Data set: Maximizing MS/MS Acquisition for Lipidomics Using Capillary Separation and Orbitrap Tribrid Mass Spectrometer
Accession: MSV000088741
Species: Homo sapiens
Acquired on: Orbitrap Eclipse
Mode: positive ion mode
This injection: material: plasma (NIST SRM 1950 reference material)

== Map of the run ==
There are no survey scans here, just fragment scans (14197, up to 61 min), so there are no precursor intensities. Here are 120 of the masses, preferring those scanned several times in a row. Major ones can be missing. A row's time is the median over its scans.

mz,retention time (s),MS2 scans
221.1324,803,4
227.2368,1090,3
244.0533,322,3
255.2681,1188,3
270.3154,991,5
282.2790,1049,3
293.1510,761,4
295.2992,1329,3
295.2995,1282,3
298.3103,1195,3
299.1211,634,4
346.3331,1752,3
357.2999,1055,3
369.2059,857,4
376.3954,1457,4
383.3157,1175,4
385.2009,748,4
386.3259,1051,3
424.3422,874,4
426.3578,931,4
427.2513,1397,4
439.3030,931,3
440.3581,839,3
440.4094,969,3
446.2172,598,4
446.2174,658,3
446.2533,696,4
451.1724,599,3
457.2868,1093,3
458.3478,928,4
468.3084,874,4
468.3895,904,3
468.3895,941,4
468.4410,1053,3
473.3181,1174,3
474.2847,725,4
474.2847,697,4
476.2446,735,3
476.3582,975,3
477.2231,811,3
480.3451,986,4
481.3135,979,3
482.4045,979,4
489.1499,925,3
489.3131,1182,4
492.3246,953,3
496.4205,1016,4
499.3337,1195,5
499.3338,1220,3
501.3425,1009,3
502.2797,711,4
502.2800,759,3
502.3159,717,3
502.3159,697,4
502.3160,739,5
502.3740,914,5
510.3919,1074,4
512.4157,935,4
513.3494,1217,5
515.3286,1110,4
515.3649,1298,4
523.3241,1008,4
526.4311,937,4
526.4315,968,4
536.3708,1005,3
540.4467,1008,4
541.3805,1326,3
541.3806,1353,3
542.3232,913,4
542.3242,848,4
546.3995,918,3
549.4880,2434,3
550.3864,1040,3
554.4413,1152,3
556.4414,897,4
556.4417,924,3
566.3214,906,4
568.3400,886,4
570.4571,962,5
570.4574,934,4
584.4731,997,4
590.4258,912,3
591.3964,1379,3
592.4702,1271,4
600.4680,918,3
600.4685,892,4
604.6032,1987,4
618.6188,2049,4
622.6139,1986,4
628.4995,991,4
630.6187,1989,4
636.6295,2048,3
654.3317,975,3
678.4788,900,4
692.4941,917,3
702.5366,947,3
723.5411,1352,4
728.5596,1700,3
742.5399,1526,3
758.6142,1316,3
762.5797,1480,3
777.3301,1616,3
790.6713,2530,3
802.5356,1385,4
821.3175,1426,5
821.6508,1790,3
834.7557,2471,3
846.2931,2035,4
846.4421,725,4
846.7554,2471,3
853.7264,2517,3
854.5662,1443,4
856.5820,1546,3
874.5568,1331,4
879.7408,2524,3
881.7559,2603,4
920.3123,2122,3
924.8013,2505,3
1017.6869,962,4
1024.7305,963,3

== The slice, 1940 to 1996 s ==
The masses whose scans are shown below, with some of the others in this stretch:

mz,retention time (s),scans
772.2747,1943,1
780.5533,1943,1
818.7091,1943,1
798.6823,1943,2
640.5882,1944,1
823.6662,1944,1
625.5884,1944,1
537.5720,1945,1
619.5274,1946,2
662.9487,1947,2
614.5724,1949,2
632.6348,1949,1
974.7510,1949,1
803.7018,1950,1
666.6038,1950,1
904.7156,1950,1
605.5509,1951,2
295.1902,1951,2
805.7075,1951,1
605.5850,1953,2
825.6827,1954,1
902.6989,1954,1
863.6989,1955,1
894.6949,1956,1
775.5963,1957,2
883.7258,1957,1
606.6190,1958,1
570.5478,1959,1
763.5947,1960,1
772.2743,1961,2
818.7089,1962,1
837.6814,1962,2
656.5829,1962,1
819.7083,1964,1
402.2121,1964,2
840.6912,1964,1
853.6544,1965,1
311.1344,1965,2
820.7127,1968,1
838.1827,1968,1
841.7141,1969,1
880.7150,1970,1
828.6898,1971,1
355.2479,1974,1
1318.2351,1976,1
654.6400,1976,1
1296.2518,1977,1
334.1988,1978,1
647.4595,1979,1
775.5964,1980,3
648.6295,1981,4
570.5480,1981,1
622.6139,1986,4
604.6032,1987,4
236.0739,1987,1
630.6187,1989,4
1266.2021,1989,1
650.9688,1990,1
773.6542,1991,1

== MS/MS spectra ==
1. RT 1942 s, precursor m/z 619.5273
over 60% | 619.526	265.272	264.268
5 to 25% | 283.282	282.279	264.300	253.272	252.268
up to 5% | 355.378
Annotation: The ion is C37H72NaO5+. Another ion of the same compound would help confirm this. Some main peaks are unassigned, so the spectrum may be mixed.

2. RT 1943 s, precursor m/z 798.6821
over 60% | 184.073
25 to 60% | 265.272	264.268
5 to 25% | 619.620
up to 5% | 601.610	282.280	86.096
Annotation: Level 3: HexCer 18:1;O2/23:0 | C47H91NO8 | [M+H]+.
Assigned peaks: m/z 264.268 C18H34N+

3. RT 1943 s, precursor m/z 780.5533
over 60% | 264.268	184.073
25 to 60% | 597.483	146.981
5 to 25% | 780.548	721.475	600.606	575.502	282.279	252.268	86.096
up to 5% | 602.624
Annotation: Ion C44H79NO8P+, likely [M+H]+ of C44H78NO8P; structure open. This scan alone may not settle the call.
Assigned peaks: m/z 780.548 precursor; m/z 600.606 C41H78NO+; m/z 597.483 C32H70O7P+; m/z 575.502 C37H67O4+; m/z 282.279 C18H36NO+; m/z 264.268 C18H34N+; m/z 252.268 C17H34N+; m/z 184.073 C5H15NO4P+; m/z 86.096 C5H12N+

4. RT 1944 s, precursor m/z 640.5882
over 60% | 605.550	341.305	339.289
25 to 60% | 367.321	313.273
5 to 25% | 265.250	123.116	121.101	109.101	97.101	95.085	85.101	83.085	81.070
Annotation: Fragments are those of a diacylglycerol. Mass fits DG 18:0_18:1, C39H74O5, as [M+NH4]+.
Assigned peaks: m/z 605.550 C39H73O4+; m/z 367.321 C23H43O3+; m/z 341.305 C21H41O3+; m/z 339.289 C21H39O3+; m/z 313.273 C19H37O3+; m/z 123.116 C9H15+; m/z 121.101 C9H13+; m/z 109.101 C8H13+; m/z 97.101 C7H13+; m/z 95.085 C7H11+; m/z 85.101 C6H13+; m/z 83.085 C6H11+; m/z 81.070 C6H9+

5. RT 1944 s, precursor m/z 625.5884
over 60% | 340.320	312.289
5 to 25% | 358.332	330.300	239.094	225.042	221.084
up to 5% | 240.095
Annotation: Ion C38H77N2O4+, likely [M+H]+ of C38H76N2O4; structure open. Class: Carboxylic acids and derivatives.
Chance of each structure for C38H76N2O4 [M+H]+: CCCCCCCCCCCCCCCCCCNC(=O)OCCOC(=O)NCCCCCCCCCCCCCCCC (in silico) (21%); something else (79%)
Assigned peaks: m/z 358.332 C21H44NO3+; m/z 340.320 C21H42NO2+; m/z 330.300 C19H40NO3+; m/z 312.289 C19H38NO2+

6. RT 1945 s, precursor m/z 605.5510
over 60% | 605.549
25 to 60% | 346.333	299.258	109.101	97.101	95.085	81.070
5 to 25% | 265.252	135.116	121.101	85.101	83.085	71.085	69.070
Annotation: The ion is C39H73O4+. Class: Glycerolipids.
Assigned peaks: m/z 605.549 precursor; m/z 299.258 C18H35O3+; m/z 265.252 C18H33O+; m/z 135.116 C10H15+; m/z 121.101 C9H13+; m/z 109.101 C8H13+; m/z 97.101 C7H13+; m/z 95.085 C7H11+; m/z 85.101 C6H13+; m/z 83.085 C6H11+; m/z 81.070 C6H9+; m/z 71.085 C5H11+; m/z 69.070 C5H9+

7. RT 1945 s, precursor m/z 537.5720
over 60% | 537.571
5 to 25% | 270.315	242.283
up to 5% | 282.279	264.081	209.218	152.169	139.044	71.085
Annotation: [M+H]+ of C35H72N2O; probably 1-hexadecyl-3-octadecylurea, CCCCCCCCCCCCCCCCCCNC(=O)NCCCCCCCCCCCCCCCC or a near isomer. Class: Organic carbonic acids and derivatives.
Assigned peaks: m/z 537.571 precursor; m/z 282.279 C18H36NO+; m/z 270.315 C18H40N+; m/z 242.283 C16H36N+; m/z 71.085 C5H11+

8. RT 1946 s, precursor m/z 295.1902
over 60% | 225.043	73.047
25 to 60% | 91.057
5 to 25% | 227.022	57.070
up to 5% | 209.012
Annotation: Reads as siloxane background ion.

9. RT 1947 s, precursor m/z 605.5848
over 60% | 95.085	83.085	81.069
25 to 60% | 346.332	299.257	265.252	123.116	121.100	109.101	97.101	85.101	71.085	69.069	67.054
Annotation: By mass alone: 123.116 C9H15+, 121.100 C9H13+, 109.101 C8H13+, 97.101 C7H13+, 95.085 C7H11+, 85.101 C6H13+, 83.085 C6H11+, 81.069 C6H9+, 71.085 C5H11+, 69.069 C5H9+, 67.054 C5H7+. Formula candidates: C40H77O3+ 0.37. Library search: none.

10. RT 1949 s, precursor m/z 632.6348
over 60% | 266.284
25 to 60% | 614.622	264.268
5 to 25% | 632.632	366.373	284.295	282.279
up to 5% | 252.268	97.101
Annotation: The ion is C42H82NO2+.
Assigned peaks: m/z 632.632 precursor; m/z 614.622 C42H80NO+; m/z 366.373 C24H48NO+; m/z 284.295 C18H38NO+; m/z 282.279 C18H36NO+; m/z 266.284 C18H36N+; m/z 264.268 C18H34N+; m/z 252.268 C17H34N+; m/z 97.101 C7H13+

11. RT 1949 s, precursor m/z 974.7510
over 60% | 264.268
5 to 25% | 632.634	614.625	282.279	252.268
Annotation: Ion C54H104NO13+, likely [M+H]+ of C54H103NO13; structure open. Class: Sphingolipids.
Assigned peaks: m/z 632.634 C42H82NO2+; m/z 282.279 C18H36NO+; m/z 264.268 C18H34N+; m/z 252.268 C17H34N+

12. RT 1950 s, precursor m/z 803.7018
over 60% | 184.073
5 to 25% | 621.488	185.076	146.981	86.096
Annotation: Ion C46H96N2O6P+, likely [M+H]+ of C46H95N2O6P; structure open. Class: Sphingolipids.
Assigned peaks: m/z 184.073 C5H15NO4P+; m/z 86.096 C5H12N+

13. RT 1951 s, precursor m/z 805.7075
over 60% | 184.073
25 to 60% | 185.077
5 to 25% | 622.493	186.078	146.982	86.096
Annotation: [M+H]+ of SM 41:0;O2, C46H95N2O6P. The selected precursor is its M+2 isotope peak.

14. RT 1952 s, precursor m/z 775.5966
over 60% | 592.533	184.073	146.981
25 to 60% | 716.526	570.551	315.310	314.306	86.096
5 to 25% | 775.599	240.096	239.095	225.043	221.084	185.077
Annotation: Tentative composition C42H84N2O8P+.

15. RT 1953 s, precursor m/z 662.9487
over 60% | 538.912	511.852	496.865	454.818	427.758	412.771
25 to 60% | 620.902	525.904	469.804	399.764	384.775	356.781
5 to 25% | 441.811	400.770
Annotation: Reads as inorganic or metal-containing ion.

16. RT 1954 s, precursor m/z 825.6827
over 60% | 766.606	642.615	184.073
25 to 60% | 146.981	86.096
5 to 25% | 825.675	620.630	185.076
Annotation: Elutes with scan 12, and the two masses fit one molecule, C46H95N2O6P, as [M+H]+ there and [M+Na]+ here. That would make the ion C46H95N2NaO6P+.
Assigned peaks: m/z 825.675 precursor; m/z 766.606 C43H86NNaO6P+; m/z 146.981 C2H5NaO4P+; m/z 86.096 C5H12N+

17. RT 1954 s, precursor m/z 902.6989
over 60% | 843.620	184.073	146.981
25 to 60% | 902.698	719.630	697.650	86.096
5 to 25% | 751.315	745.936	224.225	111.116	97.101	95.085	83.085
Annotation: Tentatively the lipid PC O-46:7 (C54H96NO7P, [M+H]+). This scan alone may not settle the call.
Assigned peaks: m/z 902.698 precursor; m/z 184.073 C5H15NO4P+; m/z 111.116 C8H15+; m/z 97.101 C7H13+; m/z 95.085 C7H11+; m/z 86.096 C5H12N+; m/z 83.085 C6H11+

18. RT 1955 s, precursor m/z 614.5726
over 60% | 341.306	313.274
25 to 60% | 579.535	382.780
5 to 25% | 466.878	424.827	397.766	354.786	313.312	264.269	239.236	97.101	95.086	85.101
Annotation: Fragments are those of a diacylglycerol. Mass fits DG 16:0_18:0, C37H72O5, as [M+NH4]+.
Assigned peaks: m/z 579.535 C37H71O4+; m/z 239.236 C16H31O+; m/z 97.101 C7H13+; m/z 95.086 C7H11+; m/z 85.101 C6H13+

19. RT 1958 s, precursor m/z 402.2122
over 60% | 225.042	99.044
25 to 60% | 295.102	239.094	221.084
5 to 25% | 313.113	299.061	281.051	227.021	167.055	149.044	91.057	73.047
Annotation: Reads as siloxane background ion.

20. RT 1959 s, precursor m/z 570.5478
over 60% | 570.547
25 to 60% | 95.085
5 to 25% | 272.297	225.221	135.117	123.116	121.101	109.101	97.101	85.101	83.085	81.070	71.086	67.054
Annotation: By mass alone: 135.117 C10H15+, 123.116 C9H15+, 121.101 C9H13+, 109.101 C8H13+, 97.101 C7H13+, 95.085 C7H11+, 85.101 C6H13+, 83.085 C6H11+, 81.070 C6H9+, 71.086 C5H11+, 67.054 C5H7+. No confident formula. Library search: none.

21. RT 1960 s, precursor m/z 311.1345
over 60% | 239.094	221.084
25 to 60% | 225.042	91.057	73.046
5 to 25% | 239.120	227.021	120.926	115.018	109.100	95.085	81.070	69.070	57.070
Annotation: Reads as siloxane background ion.

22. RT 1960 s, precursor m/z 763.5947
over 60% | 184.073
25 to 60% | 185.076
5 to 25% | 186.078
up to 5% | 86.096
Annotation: Tentative composition C41H84N2O8P+.
Assigned peaks: m/z 184.073 C5H15NO4P+; m/z 86.096 C5H12N+

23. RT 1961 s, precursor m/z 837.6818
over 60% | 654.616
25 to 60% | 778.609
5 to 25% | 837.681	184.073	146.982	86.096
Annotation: Likely the lipid SM 42:1;O2 (C47H95N2O6P, [M+Na]+).
Assigned peaks: m/z 837.681 precursor; m/z 778.609 C44H86NNaO6P+; m/z 146.982 C2H5NaO4P+; m/z 86.096 C5H12N+

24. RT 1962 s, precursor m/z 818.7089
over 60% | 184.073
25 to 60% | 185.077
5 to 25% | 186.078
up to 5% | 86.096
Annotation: Tentatively the lipid SM 41:1;O2 (C46H93N2O6P, [M+NH4]+). Another ion of the same compound would help confirm this.
Assigned peaks: m/z 184.073 C5H15NO4P+; m/z 86.096 C5H12N+

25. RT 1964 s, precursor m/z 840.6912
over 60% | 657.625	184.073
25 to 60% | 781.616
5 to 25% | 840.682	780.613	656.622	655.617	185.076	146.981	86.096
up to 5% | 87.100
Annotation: Tentative composition C46H96N3NaO6P+. Another ion of the same compound would help confirm this.
Assigned peaks: m/z 840.682 precursor; m/z 781.616 C43H87N2NaO6P+; m/z 657.625 C41H82N2NaO2+; m/z 146.981 C2H5NaO4P+; m/z 86.096 C5H12N+

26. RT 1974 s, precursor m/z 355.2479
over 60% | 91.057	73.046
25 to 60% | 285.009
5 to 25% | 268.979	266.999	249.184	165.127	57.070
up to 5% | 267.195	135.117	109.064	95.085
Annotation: Reads as siloxane background ion.

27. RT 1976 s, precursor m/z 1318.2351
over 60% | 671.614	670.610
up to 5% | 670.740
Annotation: Tentative composition C84H162N2NaO6+. Another ion of the same compound would help confirm this. Some main peaks are unassigned, so the spectrum may be mixed.

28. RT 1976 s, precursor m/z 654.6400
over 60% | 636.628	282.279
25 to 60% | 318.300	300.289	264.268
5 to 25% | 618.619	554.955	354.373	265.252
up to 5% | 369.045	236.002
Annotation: Likely the lipid Cer 41:0;O3 (C41H83NO4, [M+H]+).
Assigned peaks: m/z 636.628 C41H82NO3+; m/z 354.373 C23H48NO+; m/z 318.300 C18H40NO3+; m/z 300.289 C18H38NO2+; m/z 282.279 C18H36NO+; m/z 265.252 C18H33O+; m/z 264.268 C18H34N+

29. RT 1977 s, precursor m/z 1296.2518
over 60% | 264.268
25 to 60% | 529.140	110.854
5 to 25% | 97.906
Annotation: The ion is C84H163N2O6+. Another ion of the same compound would help confirm this. Some main peaks are unassigned, so the spectrum may be mixed.

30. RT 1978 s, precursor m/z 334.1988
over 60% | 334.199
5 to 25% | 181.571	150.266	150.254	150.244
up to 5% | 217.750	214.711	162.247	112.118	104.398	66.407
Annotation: Tentative composition C17H29NNaO4+. Another ion of the same compound would help confirm this.

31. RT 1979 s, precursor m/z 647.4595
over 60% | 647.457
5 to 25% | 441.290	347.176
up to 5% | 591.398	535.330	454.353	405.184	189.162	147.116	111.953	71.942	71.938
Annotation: Tentative composition C42H64O3P+. Class: Benzene and substituted derivatives.
Chance of each structure for C42H63O3P [M+H]+: Irgafos 168, CC(C)(C)c1ccc(OP(Oc2ccc(C(C)(C)C)cc2C(C)(C)C)Oc2ccc(C(C)(C)C)cc2C(C)(C)C)c(C(C)(C)C)c1 (10%); tris(4-octylphenyl) phosphite, CCCCCCCCc1ccc(OP(Oc2ccc(CCCCCCCC)cc2)Oc2ccc(CCCCCCCC)cc2)cc1 (7%); CC(C)(C)c1cc(P(c2cc(C(C)(C)C)c(O)c(C(C)(C)C)c2)c2cc(C(C)(C)C)c(O)c(C(C)(C)C)c2)cc(C(C)(C)C)c1O (5%); tris(3,5-ditert-butylphenyl) phosphite, CC(C)(C)c1cc(OP(Oc2cc(C(C)(C)C)cc(C(C)(C)C)c2)Oc2cc(C(C)(C)C)cc(C(C)(C)C)c2)cc(C(C)(C)C)c1 (3%); something else (75%)
Assigned peaks: m/z 647.457 precursor; m/z 347.176 C20H28O3P+; m/z 189.162 C14H21+; m/z 147.116 C11H15+

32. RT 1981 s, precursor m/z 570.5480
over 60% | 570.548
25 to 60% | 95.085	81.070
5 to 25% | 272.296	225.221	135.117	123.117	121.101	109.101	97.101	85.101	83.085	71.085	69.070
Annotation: By mass alone: 135.117 C10H15+, 123.117 C9H15+, 121.101 C9H13+, 109.101 C8H13+, 97.101 C7H13+, 95.085 C7H11+, 85.101 C6H13+, 83.085 C6H11+, 81.070 C6H9+, 71.085 C5H11+, 69.070 C5H9+. No confident formula. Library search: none.

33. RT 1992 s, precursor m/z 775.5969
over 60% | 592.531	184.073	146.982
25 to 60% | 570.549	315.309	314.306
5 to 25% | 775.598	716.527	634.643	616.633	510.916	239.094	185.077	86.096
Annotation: Tentatively the lipid PC 34:2 (C42H80NO8P, [M+NH4]+).

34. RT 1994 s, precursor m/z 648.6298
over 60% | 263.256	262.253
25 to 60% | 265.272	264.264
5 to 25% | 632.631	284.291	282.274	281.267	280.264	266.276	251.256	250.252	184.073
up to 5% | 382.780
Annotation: The ion is C42H82NO3+. Some main peaks are unassigned, so the spectrum may be mixed.

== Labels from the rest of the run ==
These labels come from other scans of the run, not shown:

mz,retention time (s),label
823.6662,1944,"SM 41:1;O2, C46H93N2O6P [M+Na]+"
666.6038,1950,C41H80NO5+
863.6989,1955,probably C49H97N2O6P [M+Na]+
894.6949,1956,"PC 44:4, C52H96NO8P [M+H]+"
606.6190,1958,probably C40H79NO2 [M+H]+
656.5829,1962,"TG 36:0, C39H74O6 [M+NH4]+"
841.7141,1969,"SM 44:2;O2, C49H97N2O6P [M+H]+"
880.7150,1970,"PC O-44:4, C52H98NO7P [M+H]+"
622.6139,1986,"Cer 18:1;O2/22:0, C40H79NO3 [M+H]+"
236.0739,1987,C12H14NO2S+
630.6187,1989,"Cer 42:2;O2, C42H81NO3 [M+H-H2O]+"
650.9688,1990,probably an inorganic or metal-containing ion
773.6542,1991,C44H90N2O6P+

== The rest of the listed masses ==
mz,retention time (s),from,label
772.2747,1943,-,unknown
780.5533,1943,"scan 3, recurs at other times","probably C44H78NO8P [M+H]+ (perhaps background, or a peak's tail)"
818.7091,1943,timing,probably [M+NH4]+ of the molecule that gives 823.6662 (SM 41:1;O2)
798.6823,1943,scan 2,"HexCer 18:1;O2/23:0, C47H91NO8 [M+H]+"
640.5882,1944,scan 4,"DG 18:0_18:1, C39H74O5 [M+NH4]+"
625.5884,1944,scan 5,probably C38H76N2O4 [M+H]+
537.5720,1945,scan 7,"likely 1-hexadecyl-3-octadecylurea or an isomer, C35H72N2O [M+H]+, usually a lab contaminant"
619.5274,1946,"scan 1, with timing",probably [M+Na]+ of the molecule that gives 614.5724 (DG 16:0_18:0)
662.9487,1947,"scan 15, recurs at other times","probably an inorganic or metal-containing ion (perhaps background, or a peak's tail)"
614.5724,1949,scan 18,"DG 16:0_18:0, C37H72O5 [M+NH4]+"
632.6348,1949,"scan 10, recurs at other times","C42H82NO2+ (perhaps background, or a peak's tail)"
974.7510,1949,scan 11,probably C54H103NO13 [M+H]+
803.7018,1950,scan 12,probably C46H95N2O6P [M+H]+
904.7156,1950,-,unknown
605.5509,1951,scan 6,C39H73O4+
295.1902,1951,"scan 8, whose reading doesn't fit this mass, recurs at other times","unknown (perhaps background, or a peak's tail)"
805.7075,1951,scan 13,perhaps an isotope peak of C46H96N2O6P+
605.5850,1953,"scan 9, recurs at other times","unknown (perhaps background, or a peak's tail)"
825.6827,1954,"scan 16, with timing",probably [M+Na]+ of the molecule that gives 803.7018 (C46H95N2O6P)
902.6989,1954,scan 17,"tentatively PC O-46:7, C54H96NO7P [M+H]+"
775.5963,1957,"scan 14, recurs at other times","tentatively C42H84N2O8P+ (perhaps background, or a peak's tail)"
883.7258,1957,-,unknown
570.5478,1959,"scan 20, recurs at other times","unknown (perhaps background, or a peak's tail)"
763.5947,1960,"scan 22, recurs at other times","tentatively C41H84N2O8P+ (perhaps background, or a peak's tail)"
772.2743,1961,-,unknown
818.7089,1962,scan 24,"tentatively SM 41:1;O2, C46H93N2O6P [M+NH4]+"
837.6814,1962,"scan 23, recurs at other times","likely SM 42:1;O2, C47H95N2O6P [M+Na]+ (perhaps background, or a peak's tail)"
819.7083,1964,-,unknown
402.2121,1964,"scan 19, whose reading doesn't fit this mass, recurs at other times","unknown (perhaps background, or a peak's tail)"
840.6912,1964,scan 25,tentatively C46H96N3NaO6P+
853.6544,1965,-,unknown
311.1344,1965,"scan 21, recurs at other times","probably a siloxane background ion (perhaps background, or a peak's tail)"
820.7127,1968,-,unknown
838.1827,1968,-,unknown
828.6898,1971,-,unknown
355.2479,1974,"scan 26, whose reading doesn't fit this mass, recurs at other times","unknown (perhaps background, or a peak's tail)"
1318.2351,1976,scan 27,tentatively C84H162N2NaO6+ (the spectrum may be mixed)
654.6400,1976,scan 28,"likely Cer 41:0;O3, C41H83NO4 [M+H]+"
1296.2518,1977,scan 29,probably C84H163N2O6+ (the spectrum may be mixed)
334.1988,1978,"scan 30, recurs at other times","tentatively C17H29NNaO4+ (perhaps background, or a peak's tail)"
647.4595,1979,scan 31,tentatively C42H64O3P+
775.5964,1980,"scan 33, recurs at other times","tentatively PC 34:2, C42H80NO8P [M+NH4]+ (perhaps background, or a peak's tail)"
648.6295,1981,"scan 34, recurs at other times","probably C42H82NO3+ (the spectrum may be mixed) (perhaps background, or a peak's tail)"
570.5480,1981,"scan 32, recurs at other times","unknown (perhaps background, or a peak's tail)"
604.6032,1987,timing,probably [M+H-H2O]+ of the molecule that gives 622.6139 (Cer 18:1;O2/22:0)
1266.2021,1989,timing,probably [2M+Na]+ of the molecule that gives 622.6139 (Cer 18:1;O2/22:0)

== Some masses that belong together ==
- At 1944 s, 2 masses probably come from one molecule, SM 41:1;O2 (C46H93N2O6P): 823.6662 [M+Na]+ and 818.7091 [M+NH4]+.
- At 1949 s, 2 masses probably come from one molecule, DG 16:0_18:0 (C37H72O5): 614.5724 [M+NH4]+ and 619.5274 [M+Na]+.
- At 1950 s, 2 masses probably come from one molecule, C46H95N2O6P: 803.7018 [M+H]+ and 825.6827 [M+Na]+.
- At 1986 s, 3 masses probably come from one molecule, Cer 18:1;O2/22:0 (C40H79NO3): 622.6139 [M+H]+, 604.6032 [M+H-H2O]+ and 1266.2021 [2M+Na]+.